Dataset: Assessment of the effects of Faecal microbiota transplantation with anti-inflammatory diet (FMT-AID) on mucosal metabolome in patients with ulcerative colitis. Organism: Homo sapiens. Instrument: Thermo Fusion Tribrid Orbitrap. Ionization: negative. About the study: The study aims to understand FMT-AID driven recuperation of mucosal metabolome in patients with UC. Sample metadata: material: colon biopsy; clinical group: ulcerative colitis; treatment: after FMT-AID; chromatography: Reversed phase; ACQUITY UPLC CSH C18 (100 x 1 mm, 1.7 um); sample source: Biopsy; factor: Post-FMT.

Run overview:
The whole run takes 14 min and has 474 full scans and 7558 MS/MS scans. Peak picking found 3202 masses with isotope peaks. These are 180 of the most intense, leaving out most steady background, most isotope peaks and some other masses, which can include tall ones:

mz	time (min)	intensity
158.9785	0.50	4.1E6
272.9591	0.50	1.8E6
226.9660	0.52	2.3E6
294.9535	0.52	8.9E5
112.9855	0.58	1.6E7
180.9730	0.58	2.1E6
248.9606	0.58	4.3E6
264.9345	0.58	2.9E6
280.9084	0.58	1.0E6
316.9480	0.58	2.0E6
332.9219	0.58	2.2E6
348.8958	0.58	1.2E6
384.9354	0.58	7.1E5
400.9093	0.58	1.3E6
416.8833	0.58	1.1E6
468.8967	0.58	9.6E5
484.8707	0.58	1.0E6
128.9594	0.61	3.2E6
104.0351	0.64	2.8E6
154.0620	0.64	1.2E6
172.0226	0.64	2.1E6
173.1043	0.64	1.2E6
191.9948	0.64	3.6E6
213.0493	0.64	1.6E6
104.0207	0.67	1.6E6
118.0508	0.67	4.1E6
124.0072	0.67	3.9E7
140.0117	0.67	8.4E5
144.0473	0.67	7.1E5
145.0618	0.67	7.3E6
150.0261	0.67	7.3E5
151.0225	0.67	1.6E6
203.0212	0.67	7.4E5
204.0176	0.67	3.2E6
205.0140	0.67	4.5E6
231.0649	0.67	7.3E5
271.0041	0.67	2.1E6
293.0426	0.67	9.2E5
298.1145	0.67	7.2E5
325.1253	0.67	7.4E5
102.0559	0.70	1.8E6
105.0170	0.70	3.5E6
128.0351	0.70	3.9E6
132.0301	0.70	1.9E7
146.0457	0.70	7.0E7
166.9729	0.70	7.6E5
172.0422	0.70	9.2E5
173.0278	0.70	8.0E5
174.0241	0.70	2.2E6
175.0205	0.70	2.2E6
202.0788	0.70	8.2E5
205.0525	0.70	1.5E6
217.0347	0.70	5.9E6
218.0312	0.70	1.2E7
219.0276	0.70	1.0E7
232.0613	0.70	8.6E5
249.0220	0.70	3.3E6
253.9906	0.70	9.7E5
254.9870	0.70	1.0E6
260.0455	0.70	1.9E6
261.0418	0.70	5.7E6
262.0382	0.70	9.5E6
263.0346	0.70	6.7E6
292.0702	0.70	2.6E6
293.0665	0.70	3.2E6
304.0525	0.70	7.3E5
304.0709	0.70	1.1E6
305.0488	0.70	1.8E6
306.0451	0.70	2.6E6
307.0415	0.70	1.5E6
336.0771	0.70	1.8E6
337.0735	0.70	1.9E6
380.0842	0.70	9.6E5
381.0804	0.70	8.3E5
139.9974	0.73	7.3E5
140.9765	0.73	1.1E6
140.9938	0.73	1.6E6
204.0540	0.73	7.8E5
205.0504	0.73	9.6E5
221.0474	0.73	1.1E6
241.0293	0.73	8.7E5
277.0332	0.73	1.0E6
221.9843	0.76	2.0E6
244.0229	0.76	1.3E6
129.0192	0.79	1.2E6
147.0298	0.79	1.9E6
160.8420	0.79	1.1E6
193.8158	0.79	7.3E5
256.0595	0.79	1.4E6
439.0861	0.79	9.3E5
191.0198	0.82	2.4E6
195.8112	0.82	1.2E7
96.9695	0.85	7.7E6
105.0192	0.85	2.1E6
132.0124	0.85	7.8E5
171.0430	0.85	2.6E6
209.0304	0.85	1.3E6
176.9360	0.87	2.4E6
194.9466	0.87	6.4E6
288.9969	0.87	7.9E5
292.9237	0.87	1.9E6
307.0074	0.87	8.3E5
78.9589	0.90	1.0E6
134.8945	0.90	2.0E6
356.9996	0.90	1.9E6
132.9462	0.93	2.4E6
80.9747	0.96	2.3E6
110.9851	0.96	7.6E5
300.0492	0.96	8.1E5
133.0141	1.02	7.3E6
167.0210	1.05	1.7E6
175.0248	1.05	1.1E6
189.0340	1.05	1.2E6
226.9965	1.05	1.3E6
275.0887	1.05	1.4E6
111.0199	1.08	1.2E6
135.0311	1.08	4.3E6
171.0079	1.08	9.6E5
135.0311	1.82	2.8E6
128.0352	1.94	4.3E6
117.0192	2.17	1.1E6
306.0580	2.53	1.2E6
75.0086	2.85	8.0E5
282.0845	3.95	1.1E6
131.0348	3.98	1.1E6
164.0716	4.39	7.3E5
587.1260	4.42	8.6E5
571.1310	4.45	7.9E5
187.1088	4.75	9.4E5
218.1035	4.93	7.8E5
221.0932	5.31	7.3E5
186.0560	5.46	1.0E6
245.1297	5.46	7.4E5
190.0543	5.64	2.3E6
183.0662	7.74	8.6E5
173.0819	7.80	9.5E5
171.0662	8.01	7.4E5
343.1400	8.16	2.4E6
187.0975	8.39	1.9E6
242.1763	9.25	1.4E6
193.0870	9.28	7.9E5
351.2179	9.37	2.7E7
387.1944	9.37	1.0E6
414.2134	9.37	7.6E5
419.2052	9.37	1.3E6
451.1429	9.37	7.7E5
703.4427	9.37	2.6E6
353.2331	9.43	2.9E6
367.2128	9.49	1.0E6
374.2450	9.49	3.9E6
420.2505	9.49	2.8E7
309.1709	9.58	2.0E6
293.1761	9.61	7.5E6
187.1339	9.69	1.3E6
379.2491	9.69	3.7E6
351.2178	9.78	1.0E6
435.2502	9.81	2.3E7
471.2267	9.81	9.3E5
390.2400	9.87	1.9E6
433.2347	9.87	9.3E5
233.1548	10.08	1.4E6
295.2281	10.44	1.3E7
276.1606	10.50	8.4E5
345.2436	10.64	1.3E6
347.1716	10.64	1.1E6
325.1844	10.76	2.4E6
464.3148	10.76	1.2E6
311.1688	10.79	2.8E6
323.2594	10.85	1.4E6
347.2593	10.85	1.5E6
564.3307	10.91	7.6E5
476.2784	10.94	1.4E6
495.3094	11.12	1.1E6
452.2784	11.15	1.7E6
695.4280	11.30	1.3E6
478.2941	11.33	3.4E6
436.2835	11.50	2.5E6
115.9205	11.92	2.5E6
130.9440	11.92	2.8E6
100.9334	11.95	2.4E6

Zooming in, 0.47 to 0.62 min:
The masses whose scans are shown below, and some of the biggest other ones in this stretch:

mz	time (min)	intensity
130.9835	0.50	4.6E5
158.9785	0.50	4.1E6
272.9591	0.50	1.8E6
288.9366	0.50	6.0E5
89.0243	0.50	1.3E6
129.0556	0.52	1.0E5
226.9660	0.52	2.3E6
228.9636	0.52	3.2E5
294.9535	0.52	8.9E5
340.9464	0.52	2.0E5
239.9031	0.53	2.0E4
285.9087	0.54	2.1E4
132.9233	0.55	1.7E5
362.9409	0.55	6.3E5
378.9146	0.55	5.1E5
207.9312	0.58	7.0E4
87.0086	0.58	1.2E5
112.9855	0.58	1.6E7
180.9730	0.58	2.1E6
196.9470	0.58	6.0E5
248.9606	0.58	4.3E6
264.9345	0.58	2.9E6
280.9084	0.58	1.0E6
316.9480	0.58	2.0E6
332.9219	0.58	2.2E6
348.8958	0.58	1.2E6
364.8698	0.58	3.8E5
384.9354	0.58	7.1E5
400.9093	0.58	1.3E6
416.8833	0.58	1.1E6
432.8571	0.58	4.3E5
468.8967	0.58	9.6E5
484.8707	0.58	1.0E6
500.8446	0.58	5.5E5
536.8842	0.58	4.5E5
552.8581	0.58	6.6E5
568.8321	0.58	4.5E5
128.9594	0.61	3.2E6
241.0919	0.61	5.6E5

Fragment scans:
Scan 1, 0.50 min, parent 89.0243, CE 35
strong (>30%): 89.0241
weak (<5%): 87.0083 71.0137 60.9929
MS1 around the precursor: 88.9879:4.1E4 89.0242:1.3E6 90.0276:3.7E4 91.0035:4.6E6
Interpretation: [M-H]- of C3H6O3, probably Lactic acid, CC(O)C(=O)O.
Fragment ions: 60.9929: CHO3- (C2H4 lost); 71.0137: C3H3O2- (H2O lost); 89.0241: C3H5O3- (precursor)
Possible structures for C3H6O3 [M-H]- (probability): Lactic acid, CC(O)C(=O)O, p=0.87; Dihydroxyacetone, O=C(CO)CO, p=0.06; not listed, p=0.07

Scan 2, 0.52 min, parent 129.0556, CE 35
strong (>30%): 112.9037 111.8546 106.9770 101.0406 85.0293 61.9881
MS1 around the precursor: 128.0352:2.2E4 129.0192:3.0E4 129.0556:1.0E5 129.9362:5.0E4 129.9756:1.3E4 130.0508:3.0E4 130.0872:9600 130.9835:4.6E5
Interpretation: Tentative composition C6H9O3-. This scan alone may not settle the call. Much of the strong signal is not assigned to this ion.

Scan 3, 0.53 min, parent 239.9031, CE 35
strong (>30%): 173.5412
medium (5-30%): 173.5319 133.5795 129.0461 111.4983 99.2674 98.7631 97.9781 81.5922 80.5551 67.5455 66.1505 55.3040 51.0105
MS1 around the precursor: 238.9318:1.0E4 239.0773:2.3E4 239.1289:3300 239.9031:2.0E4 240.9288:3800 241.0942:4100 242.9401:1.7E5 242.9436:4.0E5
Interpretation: Likely iron adduct ion: FeC3H4O7S-. This scan alone may not settle the call.

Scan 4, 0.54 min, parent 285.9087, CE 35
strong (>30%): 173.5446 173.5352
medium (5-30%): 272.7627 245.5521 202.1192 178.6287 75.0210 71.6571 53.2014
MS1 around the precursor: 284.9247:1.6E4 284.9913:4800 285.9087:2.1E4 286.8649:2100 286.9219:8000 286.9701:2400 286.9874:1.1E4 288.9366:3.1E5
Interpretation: Reads as inorganic or metal-containing ion. This scan alone may not settle the call.

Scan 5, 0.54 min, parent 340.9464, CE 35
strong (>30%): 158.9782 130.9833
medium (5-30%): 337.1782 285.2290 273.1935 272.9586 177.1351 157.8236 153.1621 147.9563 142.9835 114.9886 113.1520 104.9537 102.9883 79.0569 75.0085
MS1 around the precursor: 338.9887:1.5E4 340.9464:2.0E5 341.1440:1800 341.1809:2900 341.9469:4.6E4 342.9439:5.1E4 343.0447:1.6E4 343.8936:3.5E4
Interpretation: Reads as inorganic or metal-containing ion.

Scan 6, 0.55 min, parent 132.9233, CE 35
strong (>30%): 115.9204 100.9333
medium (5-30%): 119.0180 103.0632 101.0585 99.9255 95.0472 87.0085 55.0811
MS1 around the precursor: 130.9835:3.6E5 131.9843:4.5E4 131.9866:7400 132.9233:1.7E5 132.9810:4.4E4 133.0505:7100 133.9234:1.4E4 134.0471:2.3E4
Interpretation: Reads as inorganic or metal-containing ion.

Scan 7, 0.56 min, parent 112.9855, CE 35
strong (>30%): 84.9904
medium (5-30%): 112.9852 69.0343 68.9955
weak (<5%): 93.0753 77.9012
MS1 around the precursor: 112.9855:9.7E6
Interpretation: [M-H]- of C2HF3O2, probably Trifluoroacetic acid, O=C(O)C(F)(F)F.
Fragment ions: 68.9955: CF3- (CO2 lost); 84.9904: CF3O- (CO lost); 112.9852: C2F3O2- (precursor)
Possible structures for C2HF3O2 [M-H]- (probability): Trifluoroacetic acid, O=C(O)C(F)(F)F, p=0.75; not listed, p=0.25

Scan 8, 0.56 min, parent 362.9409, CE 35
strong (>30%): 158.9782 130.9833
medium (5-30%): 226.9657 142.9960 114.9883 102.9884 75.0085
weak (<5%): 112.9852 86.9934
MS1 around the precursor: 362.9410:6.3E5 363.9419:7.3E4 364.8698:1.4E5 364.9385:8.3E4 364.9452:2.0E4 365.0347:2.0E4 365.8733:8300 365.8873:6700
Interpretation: Reads as inorganic or metal-containing ion.

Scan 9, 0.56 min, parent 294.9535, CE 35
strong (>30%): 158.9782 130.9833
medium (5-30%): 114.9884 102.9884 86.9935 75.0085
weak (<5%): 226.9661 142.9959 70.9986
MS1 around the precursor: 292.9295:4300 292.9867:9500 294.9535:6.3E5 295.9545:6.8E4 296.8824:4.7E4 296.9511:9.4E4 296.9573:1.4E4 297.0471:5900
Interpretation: Reads as inorganic or metal-containing ion.

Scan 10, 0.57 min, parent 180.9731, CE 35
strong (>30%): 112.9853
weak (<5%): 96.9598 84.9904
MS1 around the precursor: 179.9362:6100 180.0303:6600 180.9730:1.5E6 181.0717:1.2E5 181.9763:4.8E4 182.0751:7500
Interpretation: Elutes with scan 7, and together they fit one molecule, C2HF3O2, as [M-H]- there and [M-H+HCOONa]- here. [M-H+HCOONa]- of C2HF3O2, probably Trifluoroacetic acid, O=C(O)C(F)(F)F. Likely class: Carboxylic acids and derivatives. This ion alone may not settle the call.
Fragment ions: 84.9904: CF3O- (C2HNaO3 lost); 112.9853: C2F3O2- (CHNaO2 lost)

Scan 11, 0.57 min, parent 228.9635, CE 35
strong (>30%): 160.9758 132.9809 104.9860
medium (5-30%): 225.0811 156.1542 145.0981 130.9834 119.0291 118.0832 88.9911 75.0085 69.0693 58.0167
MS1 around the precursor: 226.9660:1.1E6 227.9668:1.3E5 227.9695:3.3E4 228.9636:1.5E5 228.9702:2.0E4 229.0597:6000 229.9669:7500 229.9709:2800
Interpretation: Reads as inorganic or metal-containing ion.

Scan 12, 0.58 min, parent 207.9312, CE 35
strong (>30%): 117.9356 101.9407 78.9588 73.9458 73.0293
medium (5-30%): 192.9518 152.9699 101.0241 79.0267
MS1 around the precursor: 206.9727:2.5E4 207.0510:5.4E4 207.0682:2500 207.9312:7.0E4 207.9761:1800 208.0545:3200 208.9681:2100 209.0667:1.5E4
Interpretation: Likely iron adduct ion: FeC3H4O7-. This scan alone may not settle the call.

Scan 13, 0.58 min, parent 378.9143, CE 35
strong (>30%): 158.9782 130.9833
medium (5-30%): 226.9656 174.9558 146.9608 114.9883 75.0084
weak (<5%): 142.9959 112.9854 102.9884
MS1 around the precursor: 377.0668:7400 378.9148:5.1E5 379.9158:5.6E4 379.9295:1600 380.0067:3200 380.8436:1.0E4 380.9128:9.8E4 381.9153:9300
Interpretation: Reads as inorganic or metal-containing ion.

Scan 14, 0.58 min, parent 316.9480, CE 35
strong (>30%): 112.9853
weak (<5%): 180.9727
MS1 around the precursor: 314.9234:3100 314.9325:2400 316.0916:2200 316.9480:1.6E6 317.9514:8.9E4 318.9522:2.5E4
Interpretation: Likely salt cluster ion: C5HO6F6Na2-.

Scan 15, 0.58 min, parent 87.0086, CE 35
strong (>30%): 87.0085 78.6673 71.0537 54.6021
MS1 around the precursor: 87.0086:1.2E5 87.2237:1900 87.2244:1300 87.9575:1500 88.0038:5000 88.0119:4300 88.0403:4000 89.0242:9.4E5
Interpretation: Tentative composition C3H3O3-. This ion alone may not settle the call. Much of the strong signal is not assigned to this ion.

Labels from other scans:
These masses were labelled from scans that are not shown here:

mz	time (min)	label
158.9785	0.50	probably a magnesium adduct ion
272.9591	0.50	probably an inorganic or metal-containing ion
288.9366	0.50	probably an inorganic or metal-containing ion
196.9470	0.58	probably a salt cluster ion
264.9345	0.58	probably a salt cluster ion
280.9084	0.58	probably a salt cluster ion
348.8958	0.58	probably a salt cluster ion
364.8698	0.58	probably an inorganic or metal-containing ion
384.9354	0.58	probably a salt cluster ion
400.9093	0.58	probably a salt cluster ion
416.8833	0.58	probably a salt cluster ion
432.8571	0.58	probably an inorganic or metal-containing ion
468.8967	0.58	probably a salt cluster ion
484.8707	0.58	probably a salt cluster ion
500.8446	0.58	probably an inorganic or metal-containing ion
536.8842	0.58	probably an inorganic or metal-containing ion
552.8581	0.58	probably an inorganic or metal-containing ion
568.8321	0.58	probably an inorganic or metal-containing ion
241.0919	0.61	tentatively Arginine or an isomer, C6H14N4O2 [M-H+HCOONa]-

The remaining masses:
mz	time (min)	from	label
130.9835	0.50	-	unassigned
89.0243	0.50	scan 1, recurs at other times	likely Lactic acid, C3H6O3 [M-H]- (perhaps background, or a peak's tail)
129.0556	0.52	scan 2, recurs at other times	tentatively C6H9O3- (the spectrum may be mixed) (perhaps background, or a peak's tail)
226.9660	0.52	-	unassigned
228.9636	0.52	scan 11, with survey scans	probably an isotope peak of 226.9660
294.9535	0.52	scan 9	probably an inorganic or metal-containing ion
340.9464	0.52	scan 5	probably an inorganic or metal-containing ion
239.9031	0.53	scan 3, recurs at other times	probably an iron adduct ion (perhaps background, or a peak's tail)
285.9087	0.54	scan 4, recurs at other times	probably an inorganic or metal-containing ion (perhaps background, or a peak's tail)
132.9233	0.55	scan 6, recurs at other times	probably an inorganic or metal-containing ion (perhaps background, or a peak's tail)
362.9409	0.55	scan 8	probably an inorganic or metal-containing ion
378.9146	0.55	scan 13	probably an inorganic or metal-containing ion
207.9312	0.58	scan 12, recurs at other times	probably an iron adduct ion (perhaps background, or a peak's tail)
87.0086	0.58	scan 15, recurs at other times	tentatively C3H3O3- (the spectrum may be mixed) (perhaps background, or a peak's tail)
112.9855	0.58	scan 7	likely Trifluoroacetic acid, C2HF3O2 [M-H]-, usually a lab contaminant
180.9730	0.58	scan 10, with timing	probably [M-H+HCOONa]- of the molecule that gives 112.9855 (likely Trifluoroacetic acid), usually a lab contaminant
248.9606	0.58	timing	probably [2M+Na-2H]- of the molecule that gives 112.9855 (likely Trifluoroacetic acid), usually a lab contaminant
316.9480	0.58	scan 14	probably a salt cluster ion
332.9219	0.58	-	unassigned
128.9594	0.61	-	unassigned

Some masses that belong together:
- At 0.58 min, 3 masses probably come from one molecule, likely Trifluoroacetic acid (C2HF3O2), usually a lab contaminant: 112.9855 [M-H]-, 180.9730 [M-H+HCOONa]- and 248.9606 [2M+Na-2H]-.